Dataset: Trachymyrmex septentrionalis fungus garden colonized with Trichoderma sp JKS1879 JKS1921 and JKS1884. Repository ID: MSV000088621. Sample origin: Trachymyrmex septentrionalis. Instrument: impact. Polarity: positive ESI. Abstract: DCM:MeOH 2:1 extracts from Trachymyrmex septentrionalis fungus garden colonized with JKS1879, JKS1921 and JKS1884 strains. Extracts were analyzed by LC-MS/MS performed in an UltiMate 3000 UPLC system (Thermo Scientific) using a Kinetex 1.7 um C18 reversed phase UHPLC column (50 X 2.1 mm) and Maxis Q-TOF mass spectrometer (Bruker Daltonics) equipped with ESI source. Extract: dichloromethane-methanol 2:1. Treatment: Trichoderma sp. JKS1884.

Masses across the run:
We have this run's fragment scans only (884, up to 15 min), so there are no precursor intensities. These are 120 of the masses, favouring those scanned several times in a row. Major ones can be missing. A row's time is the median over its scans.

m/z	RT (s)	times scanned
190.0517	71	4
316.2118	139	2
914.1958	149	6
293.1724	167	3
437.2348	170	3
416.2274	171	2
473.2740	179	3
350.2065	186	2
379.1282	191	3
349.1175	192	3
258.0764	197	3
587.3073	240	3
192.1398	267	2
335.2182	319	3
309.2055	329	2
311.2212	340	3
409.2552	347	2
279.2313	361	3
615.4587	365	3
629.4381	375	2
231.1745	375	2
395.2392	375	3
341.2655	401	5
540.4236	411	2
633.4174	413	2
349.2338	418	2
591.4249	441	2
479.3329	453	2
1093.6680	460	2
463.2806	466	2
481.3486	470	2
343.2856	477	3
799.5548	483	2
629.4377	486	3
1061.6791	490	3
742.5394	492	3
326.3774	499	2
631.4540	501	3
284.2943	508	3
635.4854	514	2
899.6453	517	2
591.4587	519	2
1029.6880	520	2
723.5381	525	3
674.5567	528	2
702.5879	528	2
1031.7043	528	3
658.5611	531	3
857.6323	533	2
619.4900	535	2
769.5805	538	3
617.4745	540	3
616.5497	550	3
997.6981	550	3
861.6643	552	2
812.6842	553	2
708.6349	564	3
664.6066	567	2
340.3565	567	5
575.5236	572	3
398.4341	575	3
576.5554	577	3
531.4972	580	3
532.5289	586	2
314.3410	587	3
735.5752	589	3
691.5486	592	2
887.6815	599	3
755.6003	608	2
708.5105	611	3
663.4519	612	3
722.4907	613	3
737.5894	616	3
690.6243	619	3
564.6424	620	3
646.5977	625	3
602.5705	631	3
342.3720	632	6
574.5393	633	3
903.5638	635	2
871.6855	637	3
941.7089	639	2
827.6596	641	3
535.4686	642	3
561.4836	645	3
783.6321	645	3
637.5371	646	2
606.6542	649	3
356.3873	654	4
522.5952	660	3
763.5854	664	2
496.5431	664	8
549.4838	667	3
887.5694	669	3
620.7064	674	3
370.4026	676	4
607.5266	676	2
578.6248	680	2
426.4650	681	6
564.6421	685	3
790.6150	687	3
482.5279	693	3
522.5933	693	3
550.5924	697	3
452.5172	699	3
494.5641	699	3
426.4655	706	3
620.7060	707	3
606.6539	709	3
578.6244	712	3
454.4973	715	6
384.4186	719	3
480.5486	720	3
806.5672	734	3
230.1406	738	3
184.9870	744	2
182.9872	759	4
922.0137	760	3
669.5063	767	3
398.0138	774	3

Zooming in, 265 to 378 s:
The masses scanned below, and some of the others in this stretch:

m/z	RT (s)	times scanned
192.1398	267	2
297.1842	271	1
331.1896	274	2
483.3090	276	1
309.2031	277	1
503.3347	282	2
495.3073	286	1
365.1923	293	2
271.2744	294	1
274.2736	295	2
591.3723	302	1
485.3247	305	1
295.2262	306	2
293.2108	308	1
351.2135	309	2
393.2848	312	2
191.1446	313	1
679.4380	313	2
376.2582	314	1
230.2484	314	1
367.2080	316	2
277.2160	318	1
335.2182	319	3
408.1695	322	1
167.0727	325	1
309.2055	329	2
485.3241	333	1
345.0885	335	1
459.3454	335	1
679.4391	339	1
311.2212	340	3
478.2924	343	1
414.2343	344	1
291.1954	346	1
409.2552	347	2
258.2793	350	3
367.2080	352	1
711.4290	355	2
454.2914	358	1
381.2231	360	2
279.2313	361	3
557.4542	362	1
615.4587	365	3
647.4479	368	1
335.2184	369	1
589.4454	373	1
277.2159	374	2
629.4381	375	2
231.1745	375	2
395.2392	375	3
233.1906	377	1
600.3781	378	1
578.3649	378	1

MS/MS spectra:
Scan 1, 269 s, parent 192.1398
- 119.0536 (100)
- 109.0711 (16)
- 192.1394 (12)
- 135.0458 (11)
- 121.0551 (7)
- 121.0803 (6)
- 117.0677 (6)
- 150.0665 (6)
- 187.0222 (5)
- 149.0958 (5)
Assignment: Ion formula C12H18NO+; adduct and structure open. Some main peaks are unassigned, so the spectrum may be mixed.

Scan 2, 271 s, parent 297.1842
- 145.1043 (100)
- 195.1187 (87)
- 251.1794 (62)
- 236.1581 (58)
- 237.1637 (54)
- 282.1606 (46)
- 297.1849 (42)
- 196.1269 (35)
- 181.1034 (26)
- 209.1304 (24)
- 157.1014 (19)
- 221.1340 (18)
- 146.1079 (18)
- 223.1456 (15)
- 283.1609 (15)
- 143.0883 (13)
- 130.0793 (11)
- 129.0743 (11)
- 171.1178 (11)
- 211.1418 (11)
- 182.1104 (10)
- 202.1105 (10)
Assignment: Ion formula C20H25O2+; adduct and structure open. Confidence 1.00. Class: Prenol lipids.
Peak assignments:
- 130.0793 C10H10+•
- 157.1014 C12H13+
- 171.1178 C13H15+
- 181.1034 C14H13+
- 182.1104 C14H14+•
- 195.1187 C15H15+
- 196.1269 C15H16+•
- 221.1340 C17H17+ (loss of C3H8O2)
- 236.1581 C18H20+•
- 237.1637 C18H21+ (loss of C2H4O2)
- 251.1794 C19H23+ (loss of CH2O2)
- 297.1849 precursor

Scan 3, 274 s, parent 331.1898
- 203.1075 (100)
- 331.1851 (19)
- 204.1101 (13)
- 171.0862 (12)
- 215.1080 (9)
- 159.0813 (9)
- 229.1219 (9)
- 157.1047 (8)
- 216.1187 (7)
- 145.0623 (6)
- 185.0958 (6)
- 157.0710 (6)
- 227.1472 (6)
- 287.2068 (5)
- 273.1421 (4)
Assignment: Likely formula C20H26O4 ([M+H]+, ion C20H27O4+). Confidence 0.88.
Peak assignments:
- 159.0813 C11H11O+
- 185.0958 C13H13O+
- 203.1075 C13H15O2+
- 215.1080 C14H15O2+
- 229.1219 C15H17O2+

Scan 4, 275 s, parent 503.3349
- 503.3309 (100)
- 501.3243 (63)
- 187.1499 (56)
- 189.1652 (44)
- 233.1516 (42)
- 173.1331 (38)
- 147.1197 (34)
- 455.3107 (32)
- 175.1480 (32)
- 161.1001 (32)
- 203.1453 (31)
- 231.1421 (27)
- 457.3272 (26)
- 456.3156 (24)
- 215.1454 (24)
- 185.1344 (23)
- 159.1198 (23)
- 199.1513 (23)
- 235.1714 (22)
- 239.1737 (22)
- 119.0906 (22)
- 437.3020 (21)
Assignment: No annotation.

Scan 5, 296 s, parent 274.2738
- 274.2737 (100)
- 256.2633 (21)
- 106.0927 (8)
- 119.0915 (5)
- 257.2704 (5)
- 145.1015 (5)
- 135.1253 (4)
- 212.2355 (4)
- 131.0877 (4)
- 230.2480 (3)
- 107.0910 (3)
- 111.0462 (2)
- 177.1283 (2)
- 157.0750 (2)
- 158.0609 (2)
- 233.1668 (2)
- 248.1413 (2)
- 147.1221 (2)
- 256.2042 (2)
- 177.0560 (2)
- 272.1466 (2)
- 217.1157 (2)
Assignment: Likely formula C16H35NO2 ([M+H]+, ion C16H36NO2+).

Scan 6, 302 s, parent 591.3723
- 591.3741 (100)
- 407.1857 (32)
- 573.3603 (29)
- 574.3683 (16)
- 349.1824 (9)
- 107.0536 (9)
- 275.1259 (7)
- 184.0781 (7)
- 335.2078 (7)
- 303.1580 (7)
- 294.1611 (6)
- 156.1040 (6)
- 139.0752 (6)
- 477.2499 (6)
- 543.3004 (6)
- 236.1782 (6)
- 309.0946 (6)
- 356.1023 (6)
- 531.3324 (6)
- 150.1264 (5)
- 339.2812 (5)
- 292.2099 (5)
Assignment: By mass alone: 156.1040 C8H14NO2+.

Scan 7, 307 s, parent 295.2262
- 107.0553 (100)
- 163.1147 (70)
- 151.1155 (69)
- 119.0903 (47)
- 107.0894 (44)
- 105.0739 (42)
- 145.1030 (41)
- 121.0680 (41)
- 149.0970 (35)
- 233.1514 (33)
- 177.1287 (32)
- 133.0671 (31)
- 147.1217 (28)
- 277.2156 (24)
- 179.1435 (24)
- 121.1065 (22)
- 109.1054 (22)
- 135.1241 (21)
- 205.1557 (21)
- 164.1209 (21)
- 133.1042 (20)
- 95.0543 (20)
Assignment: Ion formula C18H31O3+; adduct and structure open. This scan alone may not settle the call. Some main peaks are unassigned, so the spectrum may be mixed.

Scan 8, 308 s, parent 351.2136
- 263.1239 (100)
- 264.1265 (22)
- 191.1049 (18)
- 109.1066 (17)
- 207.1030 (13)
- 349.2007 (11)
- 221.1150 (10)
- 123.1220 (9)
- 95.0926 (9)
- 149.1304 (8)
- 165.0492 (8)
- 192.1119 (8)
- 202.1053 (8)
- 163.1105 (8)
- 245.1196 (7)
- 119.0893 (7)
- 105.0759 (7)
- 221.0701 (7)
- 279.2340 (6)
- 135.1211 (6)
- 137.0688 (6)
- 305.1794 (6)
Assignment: Ion formula C18H32NaO5+; adduct and structure open. This scan alone may not settle the call.

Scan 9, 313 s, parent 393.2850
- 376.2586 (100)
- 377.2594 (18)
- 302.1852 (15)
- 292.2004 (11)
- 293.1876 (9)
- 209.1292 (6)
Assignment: Tentatively CC(C)(C)C(=O)Nc1cc(NC(=O)C(C)(C)C)cc(NC(=O)C(C)(C)C)c1 (C21H33N3O3, [M+NH4]+). Confidence 0.67.
Peak assignments:
- 209.1292 C11H17N2O2+
- 293.1876 C16H25N2O3+
- 376.2586 C21H34N3O3+ (loss of NH3)
Possible structures for C21H33N3O3 [M+NH4]+ (probability):
- CC(C)(C)C(=O)Nc1cc(NC(=O)C(C)(C)C)cc(NC(=O)C(C)(C)C)c1 (0.67)
- N-[3,5-bis(2-methylbutanoylamino)phenyl]-2-methylbutanamide, CCC(C)C(=O)Nc1cc(NC(=O)C(C)CC)cc(NC(=O)C(C)CC)c1 (0.05)
- other (0.28)

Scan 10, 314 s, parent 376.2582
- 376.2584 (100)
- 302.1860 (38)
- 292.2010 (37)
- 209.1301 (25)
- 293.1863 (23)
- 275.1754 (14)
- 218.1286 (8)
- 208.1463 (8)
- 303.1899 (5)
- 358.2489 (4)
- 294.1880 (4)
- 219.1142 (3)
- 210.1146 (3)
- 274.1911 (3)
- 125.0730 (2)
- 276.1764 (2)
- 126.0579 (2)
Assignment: Comes out with scan 9, and the two masses fit one molecule, C21H33N3O3, as [M+NH4]+ there and [M+H]+ here. [M+H]+ of C21H33N3O3, probably CC(C)(C)C(=O)Nc1cc(NC(=O)C(C)(C)C)cc(NC(=O)C(C)(C)C)c1. Confidence 0.70.
Peak assignments:
- 208.1463 C11H18N3O+
- 209.1301 C11H17N2O2+
- 210.1146 C11H16NO3+
- 218.1286 C12H16N3O+
- 219.1142 C12H15N2O2+
- 274.1911 C16H24N3O+
- 275.1754 C16H23N2O2+ from *c1cc(NC(=O)C(C)(C)C)cc(NC(=O)C(C)(C)C)c1
- 293.1863 C16H25N2O3+ (loss of C5H9N)
- 302.1860 C17H24N3O2+ (loss of C4H10O)
- 358.2489 C21H32N3O2+ (loss of H2O)
- 376.2584 precursor
Possible structures for C21H33N3O3 [M+H]+ (probability):
- CC(C)(C)C(=O)Nc1cc(NC(=O)C(C)(C)C)cc(NC(=O)C(C)(C)C)c1 (0.70)
- other (0.30)

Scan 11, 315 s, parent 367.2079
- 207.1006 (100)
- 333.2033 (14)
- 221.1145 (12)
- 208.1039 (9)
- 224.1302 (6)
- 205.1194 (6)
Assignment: Tentatively the lipid FA 18:2;O4 (C18H32O6, [M+Na]+). Confidence 0.53.
Peak assignments:
- 205.1194 C11H18NaO2+
- 207.1006 C10H16NaO3+
- 221.1145 C11H18NaO3+

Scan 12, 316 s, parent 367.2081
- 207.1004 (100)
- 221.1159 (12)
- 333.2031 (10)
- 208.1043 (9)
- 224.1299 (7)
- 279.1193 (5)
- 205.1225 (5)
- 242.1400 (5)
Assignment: Tentatively the lipid FA 18:2;O4 (C18H32O6, [M+Na]+). Confidence 0.54.
Peak assignments:
- 205.1225 C11H18NaO2+
- 207.1004 C10H16NaO3+
- 221.1159 C11H18NaO3+

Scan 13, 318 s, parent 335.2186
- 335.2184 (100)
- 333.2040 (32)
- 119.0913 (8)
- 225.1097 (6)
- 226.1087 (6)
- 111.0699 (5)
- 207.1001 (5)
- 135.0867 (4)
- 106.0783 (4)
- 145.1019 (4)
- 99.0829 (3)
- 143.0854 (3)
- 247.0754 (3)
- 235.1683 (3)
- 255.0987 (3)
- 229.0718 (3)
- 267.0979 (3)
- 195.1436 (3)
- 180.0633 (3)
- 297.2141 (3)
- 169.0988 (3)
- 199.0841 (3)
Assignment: Best ion formula, uncertain: C18H32NaO4+.

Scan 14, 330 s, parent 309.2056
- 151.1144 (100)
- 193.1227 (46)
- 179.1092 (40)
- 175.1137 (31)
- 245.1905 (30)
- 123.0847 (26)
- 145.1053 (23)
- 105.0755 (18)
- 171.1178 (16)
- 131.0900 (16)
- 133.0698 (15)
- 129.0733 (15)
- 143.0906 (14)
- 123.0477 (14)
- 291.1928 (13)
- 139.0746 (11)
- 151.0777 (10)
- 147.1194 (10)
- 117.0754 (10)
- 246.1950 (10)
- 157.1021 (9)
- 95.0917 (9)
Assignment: Ion formula C18H29O4+; adduct and structure open. This scan alone may not settle the call. Some main peaks are unassigned, so the spectrum may be mixed.

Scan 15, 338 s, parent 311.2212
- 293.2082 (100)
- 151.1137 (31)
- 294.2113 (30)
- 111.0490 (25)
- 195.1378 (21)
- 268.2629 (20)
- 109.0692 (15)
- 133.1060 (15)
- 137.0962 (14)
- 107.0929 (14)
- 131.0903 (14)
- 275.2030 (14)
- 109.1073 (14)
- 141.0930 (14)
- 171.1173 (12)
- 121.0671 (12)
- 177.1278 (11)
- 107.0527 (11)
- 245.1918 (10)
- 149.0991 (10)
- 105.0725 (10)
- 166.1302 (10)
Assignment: Likely formula C18H30O4 ([M+H]+, ion C18H31O4+).

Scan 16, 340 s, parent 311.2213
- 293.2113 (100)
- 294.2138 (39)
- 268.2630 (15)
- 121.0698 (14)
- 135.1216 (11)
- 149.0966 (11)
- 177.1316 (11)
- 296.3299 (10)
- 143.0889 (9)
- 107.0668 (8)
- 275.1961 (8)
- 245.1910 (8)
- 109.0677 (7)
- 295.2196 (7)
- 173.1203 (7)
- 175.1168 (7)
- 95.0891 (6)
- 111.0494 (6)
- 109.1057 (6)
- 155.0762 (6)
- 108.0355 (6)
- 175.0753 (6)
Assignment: Likely formula C18H30O4 ([M+H]+, ion C18H31O4+). Confidence 0.80.
Peak assignments:
- 149.0966 C10H13O+
- 245.1910 C17H25O+
- 293.2113 C18H29O3+ (loss of H2O)

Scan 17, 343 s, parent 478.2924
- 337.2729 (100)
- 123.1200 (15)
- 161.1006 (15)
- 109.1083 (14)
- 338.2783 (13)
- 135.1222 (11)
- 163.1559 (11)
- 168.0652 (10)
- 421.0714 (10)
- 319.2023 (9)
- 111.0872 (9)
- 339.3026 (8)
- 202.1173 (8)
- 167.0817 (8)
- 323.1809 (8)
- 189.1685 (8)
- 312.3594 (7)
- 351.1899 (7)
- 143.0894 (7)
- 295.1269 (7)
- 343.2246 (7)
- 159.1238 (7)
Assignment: lysophosphatidylethanolamine; LPE 18:2; C23H44NO7P; [M+H]+.
Peak assignments:
- 168.0652 C8H10NO3+
- 337.2729 C21H37O3+
- 343.2246 C15H36O6P+

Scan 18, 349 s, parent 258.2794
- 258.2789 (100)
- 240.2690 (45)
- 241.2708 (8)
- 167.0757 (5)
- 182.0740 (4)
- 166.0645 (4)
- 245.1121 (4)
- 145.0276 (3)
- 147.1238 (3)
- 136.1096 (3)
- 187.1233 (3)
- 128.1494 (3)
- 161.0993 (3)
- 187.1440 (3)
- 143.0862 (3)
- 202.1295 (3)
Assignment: Best ion formula, uncertain: C16H36NO+. Confidence 0.80.
Peak assignments:
- 240.2690 C16H34N+ (loss of H2O)
- 258.2789 precursor
Possible structures for C16H35NO [M+H]+ (probability):
- 16-aminohexadecan-1-ol, NCCCCCCCCCCCCCCCCO (0.16)
- 1-aminohexadecan-2-ol, CCCCCCCCCCCCCCC(O)CN (0.05)
- other (0.79)

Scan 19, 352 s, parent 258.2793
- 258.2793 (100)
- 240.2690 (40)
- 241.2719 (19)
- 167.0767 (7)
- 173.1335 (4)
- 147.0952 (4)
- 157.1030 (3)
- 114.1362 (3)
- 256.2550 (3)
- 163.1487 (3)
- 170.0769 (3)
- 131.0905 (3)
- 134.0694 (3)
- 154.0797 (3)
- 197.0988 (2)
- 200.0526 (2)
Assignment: Best ion formula, uncertain: C16H36NO+. Confidence 0.90.
Peak assignments:
- 240.2690 C16H34N+ (loss of H2O)
- 258.2793 precursor
Possible structures for C16H35NO [M+H]+ (probability):
- 1-aminohexadecan-2-ol, CCCCCCCCCCCCCCC(O)CN (0.06)
- 14-(dimethylamino)tetradecan-2-ol, CC(O)CCCCCCCCCCCCN(C)C (0.06)
- other (0.88)

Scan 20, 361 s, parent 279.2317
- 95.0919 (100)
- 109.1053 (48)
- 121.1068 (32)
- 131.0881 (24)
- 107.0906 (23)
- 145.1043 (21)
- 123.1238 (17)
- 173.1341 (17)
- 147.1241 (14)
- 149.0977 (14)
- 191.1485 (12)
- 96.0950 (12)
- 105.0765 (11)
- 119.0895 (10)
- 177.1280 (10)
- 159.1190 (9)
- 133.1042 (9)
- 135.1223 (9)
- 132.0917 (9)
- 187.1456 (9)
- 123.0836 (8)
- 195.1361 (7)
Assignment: Best ion formula, uncertain: C18H31O2+. This scan alone may not settle the call. Some main peaks are unassigned, so the spectrum may be mixed.

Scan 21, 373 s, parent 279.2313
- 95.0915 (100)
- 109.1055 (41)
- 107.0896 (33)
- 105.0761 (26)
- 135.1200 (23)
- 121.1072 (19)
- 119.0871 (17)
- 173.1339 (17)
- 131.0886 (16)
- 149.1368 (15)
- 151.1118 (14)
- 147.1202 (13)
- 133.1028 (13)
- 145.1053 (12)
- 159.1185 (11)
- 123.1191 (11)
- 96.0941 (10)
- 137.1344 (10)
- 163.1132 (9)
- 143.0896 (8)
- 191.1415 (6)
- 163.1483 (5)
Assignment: Ion formula C18H31O2+; adduct and structure open. This scan alone may not settle the call. Some main peaks are unassigned, so the spectrum may be mixed.

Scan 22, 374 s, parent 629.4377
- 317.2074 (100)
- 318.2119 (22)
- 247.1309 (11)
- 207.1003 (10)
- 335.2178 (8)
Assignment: Best ion formula, uncertain: C36H62NaO7+. Another ion of the same compound would help confirm this.

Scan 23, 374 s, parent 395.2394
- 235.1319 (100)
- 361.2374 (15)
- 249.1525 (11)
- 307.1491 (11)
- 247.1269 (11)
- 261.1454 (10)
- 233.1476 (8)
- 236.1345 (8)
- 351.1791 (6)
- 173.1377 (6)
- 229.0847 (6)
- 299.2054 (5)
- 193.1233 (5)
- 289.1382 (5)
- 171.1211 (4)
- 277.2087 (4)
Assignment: Best ion formula, uncertain: C20H36NaO6+. Confidence 0.80.
Peak assignments:
- 193.1233 C12H17O2+
- 235.1319 C12H20NaO3+
- 351.1791 C17H28NaO6+ (loss of C3H8)

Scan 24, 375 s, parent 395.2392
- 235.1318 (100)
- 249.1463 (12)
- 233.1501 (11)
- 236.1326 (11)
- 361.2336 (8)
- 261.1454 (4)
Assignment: Best ion formula, uncertain: C20H36NaO6+. Confidence 0.53.
Peak assignments:
- 235.1318 C12H20NaO3+
- 249.1463 C13H22NaO3+

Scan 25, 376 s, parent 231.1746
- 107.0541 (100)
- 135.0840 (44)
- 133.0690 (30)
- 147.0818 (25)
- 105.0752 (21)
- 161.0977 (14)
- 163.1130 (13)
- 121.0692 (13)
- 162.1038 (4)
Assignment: Best ion formula, uncertain: C16H23O+. This scan alone may not settle the call. Some main peaks are unassigned, so the spectrum may be mixed.

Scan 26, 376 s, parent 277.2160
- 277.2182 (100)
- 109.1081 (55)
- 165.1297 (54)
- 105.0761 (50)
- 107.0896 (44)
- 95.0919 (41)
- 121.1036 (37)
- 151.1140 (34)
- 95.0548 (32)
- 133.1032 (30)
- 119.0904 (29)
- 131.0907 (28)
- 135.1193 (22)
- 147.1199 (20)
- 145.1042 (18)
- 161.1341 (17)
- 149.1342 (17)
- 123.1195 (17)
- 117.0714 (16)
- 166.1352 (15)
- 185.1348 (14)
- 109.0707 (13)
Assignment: Ion formula C18H29O2+; adduct and structure open. This scan alone may not settle the call. Some main peaks are unassigned, so the spectrum may be mixed.

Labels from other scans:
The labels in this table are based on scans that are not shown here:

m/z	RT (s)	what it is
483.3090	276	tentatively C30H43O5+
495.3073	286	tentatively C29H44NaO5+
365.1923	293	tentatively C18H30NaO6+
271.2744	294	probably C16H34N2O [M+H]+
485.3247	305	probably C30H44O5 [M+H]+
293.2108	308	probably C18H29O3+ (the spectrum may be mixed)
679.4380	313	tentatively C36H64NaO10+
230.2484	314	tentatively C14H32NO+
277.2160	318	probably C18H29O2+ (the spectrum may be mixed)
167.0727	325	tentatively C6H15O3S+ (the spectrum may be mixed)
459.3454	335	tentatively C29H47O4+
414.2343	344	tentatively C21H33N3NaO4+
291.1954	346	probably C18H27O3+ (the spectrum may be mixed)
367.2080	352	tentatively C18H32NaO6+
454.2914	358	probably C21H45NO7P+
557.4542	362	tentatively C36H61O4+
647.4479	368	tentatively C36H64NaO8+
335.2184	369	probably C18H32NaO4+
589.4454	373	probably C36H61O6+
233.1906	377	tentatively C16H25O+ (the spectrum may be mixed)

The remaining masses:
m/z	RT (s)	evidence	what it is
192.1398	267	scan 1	probably C12H18NO+ (the spectrum may be mixed)
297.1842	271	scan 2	C20H25O2+
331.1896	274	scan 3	probably C20H26O4 [M+H]+
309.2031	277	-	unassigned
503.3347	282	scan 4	unassigned
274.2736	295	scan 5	probably C16H35NO2 [M+H]+
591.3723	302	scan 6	unassigned
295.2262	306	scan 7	probably C18H31O3+ (the spectrum may be mixed)
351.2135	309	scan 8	probably C18H32NaO5+
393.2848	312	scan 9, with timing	probably [M+NH4]+ of the molecule that gives 376.2582 (C21H33N3O3), usually a lab contaminant
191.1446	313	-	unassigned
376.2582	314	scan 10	likely CC(C)(C)C(=O)Nc1cc(NC(=O)C(C)(C)C)cc(NC(=O)C(C)(C)C)c1, C21H33N3O3 [M+H]+, usually a lab contaminant
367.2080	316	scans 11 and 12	tentatively FA 18:2;O4, C18H32O6 [M+Na]+
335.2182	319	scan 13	tentatively C18H32NaO4+
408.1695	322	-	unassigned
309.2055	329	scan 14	probably C18H29O4+ (the spectrum may be mixed)
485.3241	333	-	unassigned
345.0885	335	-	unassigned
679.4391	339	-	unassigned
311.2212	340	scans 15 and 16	probably C18H30O4 [M+H]+
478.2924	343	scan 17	LPE 18:2, C23H44NO7P [M+H]+
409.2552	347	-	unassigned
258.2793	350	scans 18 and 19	tentatively C16H36NO+
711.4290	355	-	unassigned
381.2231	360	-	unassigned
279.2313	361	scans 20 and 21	tentatively C18H31O2+ (the spectrum may be mixed)
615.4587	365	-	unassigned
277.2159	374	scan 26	probably C18H29O2+ (the spectrum may be mixed)
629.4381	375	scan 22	tentatively C36H62NaO7+
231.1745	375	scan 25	tentatively C16H23O+ (the spectrum may be mixed)
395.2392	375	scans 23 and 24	tentatively C20H36NaO6+
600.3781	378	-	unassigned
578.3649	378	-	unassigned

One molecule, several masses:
- At 314 s, 2 masses probably come from one molecule, likely CC(C)(C)C(=O)Nc1cc(NC(=O)C(C)(C)C)cc(NC(=O)C(C)(C)C)c1 (C21H33N3O3), usually a lab contaminant: 376.2582 [M+H]+ and 393.2848 [M+NH4]+.